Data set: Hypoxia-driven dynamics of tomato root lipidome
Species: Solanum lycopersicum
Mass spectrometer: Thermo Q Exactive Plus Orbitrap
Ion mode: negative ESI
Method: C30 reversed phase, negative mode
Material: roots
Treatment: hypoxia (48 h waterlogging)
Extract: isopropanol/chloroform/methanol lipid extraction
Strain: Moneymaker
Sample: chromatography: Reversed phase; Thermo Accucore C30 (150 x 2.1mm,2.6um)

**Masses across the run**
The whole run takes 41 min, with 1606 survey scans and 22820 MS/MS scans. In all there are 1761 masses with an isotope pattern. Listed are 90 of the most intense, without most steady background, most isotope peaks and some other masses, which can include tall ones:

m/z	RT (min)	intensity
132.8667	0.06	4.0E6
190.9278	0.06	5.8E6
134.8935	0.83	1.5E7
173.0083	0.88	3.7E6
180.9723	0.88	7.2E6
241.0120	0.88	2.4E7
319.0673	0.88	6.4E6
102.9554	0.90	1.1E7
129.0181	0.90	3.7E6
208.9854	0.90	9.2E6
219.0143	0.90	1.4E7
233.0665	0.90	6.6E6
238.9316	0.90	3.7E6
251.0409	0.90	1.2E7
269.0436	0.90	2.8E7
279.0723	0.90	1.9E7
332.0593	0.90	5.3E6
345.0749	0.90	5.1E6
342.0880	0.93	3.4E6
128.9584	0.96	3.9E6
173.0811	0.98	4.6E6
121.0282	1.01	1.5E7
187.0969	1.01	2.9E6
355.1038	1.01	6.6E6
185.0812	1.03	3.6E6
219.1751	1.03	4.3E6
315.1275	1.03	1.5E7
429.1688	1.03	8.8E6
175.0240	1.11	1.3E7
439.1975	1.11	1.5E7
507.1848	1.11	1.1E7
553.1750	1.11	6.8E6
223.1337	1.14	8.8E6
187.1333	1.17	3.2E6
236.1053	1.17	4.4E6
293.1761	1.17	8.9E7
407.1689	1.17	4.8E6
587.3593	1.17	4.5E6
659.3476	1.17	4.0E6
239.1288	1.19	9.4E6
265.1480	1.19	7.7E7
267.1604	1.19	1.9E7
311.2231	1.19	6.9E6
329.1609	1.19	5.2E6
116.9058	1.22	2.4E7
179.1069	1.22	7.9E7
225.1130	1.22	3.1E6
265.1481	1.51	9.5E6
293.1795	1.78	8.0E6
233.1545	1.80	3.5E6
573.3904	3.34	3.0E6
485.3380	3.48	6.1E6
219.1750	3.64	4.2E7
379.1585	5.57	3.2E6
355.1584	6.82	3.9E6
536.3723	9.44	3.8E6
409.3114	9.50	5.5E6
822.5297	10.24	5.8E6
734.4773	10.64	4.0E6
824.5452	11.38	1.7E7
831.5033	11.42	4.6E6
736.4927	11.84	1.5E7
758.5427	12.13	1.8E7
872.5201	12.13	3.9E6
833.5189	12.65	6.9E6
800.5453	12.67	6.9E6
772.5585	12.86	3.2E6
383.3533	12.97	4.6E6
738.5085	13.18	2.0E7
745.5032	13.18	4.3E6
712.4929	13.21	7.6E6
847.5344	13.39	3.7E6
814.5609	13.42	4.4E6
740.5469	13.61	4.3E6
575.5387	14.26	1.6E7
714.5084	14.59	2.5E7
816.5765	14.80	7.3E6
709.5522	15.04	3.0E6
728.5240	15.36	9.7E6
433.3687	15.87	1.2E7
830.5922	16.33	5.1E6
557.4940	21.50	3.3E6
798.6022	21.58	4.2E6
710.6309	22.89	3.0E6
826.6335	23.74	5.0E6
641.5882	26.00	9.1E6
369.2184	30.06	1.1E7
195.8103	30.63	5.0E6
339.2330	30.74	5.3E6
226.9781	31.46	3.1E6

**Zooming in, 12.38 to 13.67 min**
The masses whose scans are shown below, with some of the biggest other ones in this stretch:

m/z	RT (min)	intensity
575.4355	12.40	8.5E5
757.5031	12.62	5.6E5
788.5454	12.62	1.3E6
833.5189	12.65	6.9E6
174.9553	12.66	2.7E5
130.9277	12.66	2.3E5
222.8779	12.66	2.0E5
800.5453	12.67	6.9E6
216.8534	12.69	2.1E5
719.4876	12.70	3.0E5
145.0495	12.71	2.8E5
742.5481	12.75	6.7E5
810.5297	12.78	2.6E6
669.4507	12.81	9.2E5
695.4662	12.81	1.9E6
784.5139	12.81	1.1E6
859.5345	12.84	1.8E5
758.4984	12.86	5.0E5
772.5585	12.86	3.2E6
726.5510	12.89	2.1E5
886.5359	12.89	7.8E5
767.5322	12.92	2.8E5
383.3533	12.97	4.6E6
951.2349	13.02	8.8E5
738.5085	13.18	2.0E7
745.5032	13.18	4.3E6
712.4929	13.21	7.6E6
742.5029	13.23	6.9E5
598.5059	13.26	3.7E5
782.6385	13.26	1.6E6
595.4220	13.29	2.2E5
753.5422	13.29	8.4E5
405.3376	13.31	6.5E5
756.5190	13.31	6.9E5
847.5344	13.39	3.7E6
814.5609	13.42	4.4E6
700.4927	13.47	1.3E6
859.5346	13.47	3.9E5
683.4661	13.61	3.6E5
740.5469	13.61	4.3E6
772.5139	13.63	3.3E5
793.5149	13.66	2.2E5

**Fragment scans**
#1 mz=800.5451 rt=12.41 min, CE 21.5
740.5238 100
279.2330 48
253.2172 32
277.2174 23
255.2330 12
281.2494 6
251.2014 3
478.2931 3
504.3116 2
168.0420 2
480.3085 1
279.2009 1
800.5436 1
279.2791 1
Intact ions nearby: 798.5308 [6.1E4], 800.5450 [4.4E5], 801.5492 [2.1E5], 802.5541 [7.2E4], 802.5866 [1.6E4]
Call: phosphatidylcholine; PC 34:3; C42H78NO8P; [M+HCOO]-.
Fragment ions:
  253.2172: C16H29O2-
  255.2330: C16H31O2-
  277.2174: C18H29O2-
  279.2330: C18H31O2-
  281.2494: C18H33O2-
  740.5238: C41H75NO8P- (C2H4O2 lost)
  800.5436: C43H79NO10P- precursor

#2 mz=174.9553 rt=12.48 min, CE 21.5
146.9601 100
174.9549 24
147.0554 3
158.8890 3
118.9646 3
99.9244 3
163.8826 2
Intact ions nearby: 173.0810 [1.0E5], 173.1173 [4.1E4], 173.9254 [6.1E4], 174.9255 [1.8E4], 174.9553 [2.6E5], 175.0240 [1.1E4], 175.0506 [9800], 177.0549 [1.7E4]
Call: Reads as inorganic or metal-containing ion. This scan alone may not settle the call. (p = 0.78)

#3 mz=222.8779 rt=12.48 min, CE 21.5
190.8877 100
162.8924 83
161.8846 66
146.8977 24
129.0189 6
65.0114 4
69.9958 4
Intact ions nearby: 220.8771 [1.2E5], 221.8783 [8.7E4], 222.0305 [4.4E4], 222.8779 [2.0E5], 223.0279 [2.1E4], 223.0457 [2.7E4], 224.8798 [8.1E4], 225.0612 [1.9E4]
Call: Reads as inorganic or metal-containing ion. (p = 0.80)

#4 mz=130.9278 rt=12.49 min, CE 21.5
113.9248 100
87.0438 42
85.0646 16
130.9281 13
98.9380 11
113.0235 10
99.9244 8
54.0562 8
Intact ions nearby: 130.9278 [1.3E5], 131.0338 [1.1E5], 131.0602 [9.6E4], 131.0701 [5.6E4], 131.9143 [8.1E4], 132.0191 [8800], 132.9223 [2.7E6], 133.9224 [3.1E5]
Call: Reads as inorganic or metal-containing ion. (p = 0.80) The spectrum may be mixed.

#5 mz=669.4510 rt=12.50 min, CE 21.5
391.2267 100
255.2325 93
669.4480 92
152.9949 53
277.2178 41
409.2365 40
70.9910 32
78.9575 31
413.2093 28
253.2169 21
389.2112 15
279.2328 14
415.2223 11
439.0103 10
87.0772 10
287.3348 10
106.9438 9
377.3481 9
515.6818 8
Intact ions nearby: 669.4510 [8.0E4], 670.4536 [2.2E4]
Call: Lipid: PA 34:3 (C37H67O8P, [M-H]-).
Fragment ions:
  152.9949: C3H6O5P-
  253.2169: C16H29O2-
  255.2325: C16H31O2-
  277.2178: C18H29O2-
  279.2328: C18H31O2-
  409.2365: C19H38O7P-
  413.2093: C21H34O6P-
  669.4480: C37H66O8P- precursor

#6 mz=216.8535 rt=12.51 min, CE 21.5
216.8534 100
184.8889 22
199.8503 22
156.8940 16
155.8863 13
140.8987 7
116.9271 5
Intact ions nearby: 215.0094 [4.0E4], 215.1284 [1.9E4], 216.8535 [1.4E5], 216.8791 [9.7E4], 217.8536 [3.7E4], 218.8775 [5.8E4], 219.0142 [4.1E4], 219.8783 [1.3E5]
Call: Reads as inorganic or metal-containing ion. (p = 0.80)

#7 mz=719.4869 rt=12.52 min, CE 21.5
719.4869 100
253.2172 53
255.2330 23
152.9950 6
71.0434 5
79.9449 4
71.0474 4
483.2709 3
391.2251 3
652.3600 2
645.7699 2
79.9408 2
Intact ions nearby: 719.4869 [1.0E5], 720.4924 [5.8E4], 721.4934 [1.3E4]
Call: [M-H]- of PG 16:0_16:1, C38H73O10P (rule-based lipid annotation).
Fragment ions:
  152.9950: C3H6O5P-
  253.2172: C16H29O2-
  255.2330: C16H31O2-
  391.2251: C19H36O6P-
  719.4869: C38H72O10P- precursor

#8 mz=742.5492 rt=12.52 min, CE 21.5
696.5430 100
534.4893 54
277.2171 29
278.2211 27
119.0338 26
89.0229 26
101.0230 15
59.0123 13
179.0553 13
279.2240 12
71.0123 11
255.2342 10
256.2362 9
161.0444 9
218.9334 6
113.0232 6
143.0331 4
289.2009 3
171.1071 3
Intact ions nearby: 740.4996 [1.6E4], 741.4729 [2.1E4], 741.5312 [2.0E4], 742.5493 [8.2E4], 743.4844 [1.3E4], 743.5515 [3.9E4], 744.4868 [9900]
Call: The ion is C41H76NO10-. (p = 0.98). Class: Sphingolipids.
Fragment ions:
  179.0553: C6H11O6-
  277.2171: C18H29O2-
  534.4893: C34H64NO3-
  696.5430: C40H74NO8- (CH2O2 lost)

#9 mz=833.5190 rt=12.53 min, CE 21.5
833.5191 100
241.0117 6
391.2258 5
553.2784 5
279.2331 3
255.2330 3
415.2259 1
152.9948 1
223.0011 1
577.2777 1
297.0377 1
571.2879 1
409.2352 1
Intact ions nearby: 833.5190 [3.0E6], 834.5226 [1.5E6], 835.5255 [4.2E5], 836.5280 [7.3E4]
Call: PI 16:0_18:2, C43H79O13P, [M-H]-; phosphatidylinositol by its class-specific fragments.
Fragment ions:
  152.9948: C3H6O5P-
  223.0011: C6H8O7P-
  241.0117: C6H10O8P-
  255.2330: C16H31O2-
  279.2331: C18H31O2-
  297.0377: C9H14O9P-
  391.2258: C19H36O6P-
  409.2352: C19H38O7P-
  415.2259: C21H36O6P-
  553.2784: C25H46O11P-
  571.2879: C25H48O12P-
  577.2777: C27H46O11P-
  833.5191: C43H78O13P- precursor

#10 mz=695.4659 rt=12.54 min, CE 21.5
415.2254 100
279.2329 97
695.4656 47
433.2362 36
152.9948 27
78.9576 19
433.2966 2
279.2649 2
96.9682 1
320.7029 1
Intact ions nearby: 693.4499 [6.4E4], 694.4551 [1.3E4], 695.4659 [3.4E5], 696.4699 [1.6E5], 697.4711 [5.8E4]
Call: Fragments are those of a phosphatidic acid. Mass fits PA 18:2_18:2, C39H69O8P, as [M-H]-.
Fragment ions:
  152.9948: C3H6O5P-
  279.2329: C18H31O2-
  415.2254: C21H36O6P-
  433.2362: C21H38O7P-
  695.4656: C39H68O8P- precursor

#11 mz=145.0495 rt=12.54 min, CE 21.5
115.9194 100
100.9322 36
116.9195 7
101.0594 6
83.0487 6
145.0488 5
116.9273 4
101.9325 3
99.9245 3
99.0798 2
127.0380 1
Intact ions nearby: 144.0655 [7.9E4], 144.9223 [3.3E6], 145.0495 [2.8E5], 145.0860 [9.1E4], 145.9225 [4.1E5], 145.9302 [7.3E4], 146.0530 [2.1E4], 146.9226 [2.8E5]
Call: Reads as inorganic or metal-containing ion. (p = 0.80) The spectrum may be mixed.

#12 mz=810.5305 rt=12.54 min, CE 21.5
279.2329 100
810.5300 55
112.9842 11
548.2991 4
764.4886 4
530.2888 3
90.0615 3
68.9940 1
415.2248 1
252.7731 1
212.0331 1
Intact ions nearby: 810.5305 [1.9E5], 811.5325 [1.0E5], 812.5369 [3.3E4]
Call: Probably PS 38:4, C44H78NO10P, as [M-H]-. (p = 0.86).
Fragment ions:
  279.2329: C18H31O2-
  548.2991: C26H47NO9P-
  810.5300: C44H77NO10P- precursor

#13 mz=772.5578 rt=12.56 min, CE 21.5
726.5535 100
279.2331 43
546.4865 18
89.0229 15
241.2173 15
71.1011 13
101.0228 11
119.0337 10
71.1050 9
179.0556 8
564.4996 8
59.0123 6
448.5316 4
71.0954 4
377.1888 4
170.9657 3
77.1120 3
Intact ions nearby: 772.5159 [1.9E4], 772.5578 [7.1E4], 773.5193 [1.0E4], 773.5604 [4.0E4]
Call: The ion is C42H78NO11-. (p = 0.98).
Fragment ions:
  179.0556: C6H11O6-
  241.2173: C15H29O2-
  279.2331: C18H31O2-
  564.4996: C35H66NO4-
  726.5535: C41H76NO9- (CH2O2 lost)

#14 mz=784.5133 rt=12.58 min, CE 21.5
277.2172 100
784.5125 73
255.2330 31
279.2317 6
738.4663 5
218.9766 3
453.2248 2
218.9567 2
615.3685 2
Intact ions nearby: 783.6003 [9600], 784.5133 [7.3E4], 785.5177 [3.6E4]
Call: Probably PS 36:3, C42H76NO10P, as [M-H]-. (p = 0.85).
Fragment ions:
  255.2330: C16H31O2-
  277.2172: C18H29O2-
  784.5125: C42H75NO10P- precursor

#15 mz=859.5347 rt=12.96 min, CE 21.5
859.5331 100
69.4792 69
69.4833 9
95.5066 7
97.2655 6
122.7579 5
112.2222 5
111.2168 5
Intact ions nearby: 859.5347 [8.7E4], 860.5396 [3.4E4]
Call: The ion is C45H80O13P-. This scan alone may not settle the call.

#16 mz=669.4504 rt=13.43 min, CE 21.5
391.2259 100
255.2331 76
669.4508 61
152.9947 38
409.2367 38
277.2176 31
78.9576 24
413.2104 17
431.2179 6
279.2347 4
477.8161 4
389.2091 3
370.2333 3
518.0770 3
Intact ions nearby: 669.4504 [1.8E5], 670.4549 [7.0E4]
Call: Fragments are those of a phosphatidic acid. Mass fits PA 16:0_18:3, C37H67O8P, as [M-H]-.
Fragment ions:
  255.2331: C16H31O2-
  277.2176: C18H29O2-
  391.2259: C19H36O6P-
  409.2367: C19H38O7P-
  413.2104: C21H34O6P-
  669.4508: C37H66O8P- precursor

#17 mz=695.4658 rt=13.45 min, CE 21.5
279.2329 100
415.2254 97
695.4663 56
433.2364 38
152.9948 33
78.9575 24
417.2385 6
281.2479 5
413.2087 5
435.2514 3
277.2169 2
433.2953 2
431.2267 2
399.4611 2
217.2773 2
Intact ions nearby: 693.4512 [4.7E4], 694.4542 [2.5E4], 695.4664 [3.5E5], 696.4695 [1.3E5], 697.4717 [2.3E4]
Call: [M-H]- of PA 18:2_18:2, C39H69O8P (rule-based lipid annotation).
Fragment ions:
  279.2329: C18H31O2-
  281.2479: C18H33O2-
  413.2087: C21H34O6P-
  415.2254: C21H36O6P-
  433.2364: C21H38O7P-
  695.4663: C39H68O8P- precursor

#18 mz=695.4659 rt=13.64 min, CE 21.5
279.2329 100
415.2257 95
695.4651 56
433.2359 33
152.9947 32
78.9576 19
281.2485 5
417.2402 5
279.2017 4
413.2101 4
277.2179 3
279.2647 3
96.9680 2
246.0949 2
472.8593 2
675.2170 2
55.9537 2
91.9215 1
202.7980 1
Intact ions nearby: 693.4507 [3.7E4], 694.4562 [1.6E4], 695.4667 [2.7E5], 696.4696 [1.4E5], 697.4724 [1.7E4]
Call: The fragments point to phosphatidic acid: PA 18:2_18:2, C39H69O8P, [M-H]-. Chain lengths come from the fragments; sn-positions and double-bond positions are open.
Fragment ions:
  279.2329: C18H31O2-
  281.2485: C18H33O2-
  415.2257: C21H36O6P-
  417.2402: C21H38O6P-
  433.2359: C21H38O7P-
  695.4651: C39H68O8P- precursor

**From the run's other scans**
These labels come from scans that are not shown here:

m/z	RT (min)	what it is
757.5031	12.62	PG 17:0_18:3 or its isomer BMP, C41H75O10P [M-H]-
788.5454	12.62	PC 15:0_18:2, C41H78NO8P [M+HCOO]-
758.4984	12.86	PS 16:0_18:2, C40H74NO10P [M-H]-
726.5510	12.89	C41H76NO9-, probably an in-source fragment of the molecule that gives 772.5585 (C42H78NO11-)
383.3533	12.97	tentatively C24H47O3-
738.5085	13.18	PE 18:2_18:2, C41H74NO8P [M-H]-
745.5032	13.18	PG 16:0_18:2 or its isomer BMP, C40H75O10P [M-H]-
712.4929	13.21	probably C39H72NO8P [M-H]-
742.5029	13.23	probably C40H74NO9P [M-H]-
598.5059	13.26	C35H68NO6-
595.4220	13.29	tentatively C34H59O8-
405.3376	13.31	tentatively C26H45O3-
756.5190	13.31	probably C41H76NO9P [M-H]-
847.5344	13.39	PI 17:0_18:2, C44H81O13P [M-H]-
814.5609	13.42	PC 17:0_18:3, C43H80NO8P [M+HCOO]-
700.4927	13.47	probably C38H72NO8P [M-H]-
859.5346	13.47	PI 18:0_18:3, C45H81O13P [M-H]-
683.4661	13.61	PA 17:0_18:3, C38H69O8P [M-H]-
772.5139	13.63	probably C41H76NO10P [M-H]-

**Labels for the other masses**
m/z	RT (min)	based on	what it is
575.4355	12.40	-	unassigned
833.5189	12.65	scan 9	PI 16:0_18:2, C43H79O13P [M-H]-
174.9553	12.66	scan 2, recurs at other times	probably an inorganic or metal-containing ion (perhaps background, or a peak's tail)
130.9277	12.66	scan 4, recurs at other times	probably an inorganic or metal-containing ion (perhaps background, or a peak's tail)
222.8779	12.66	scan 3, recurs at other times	probably an inorganic or metal-containing ion (perhaps background, or a peak's tail)
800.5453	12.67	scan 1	PC 34:3, C42H78NO8P [M+HCOO]-
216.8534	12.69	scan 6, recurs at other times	probably an inorganic or metal-containing ion (perhaps background, or a peak's tail)
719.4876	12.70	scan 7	PG 16:0_16:1 or its isomer BMP, C38H73O10P [M-H]-
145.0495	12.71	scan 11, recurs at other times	probably an inorganic or metal-containing ion (perhaps background, or a peak's tail)
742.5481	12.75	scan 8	C41H76NO10-
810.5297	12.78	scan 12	likely PS 38:4, C44H78NO10P [M-H]-
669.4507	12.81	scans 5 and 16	PA 34:3, C37H67O8P [M-H]-
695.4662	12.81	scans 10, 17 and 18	PA 18:2_18:2, C39H69O8P [M-H]-
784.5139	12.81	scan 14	likely PS 36:3, C42H76NO10P [M-H]-
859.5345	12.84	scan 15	probably C45H80O13P-
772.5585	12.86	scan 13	C42H78NO11-
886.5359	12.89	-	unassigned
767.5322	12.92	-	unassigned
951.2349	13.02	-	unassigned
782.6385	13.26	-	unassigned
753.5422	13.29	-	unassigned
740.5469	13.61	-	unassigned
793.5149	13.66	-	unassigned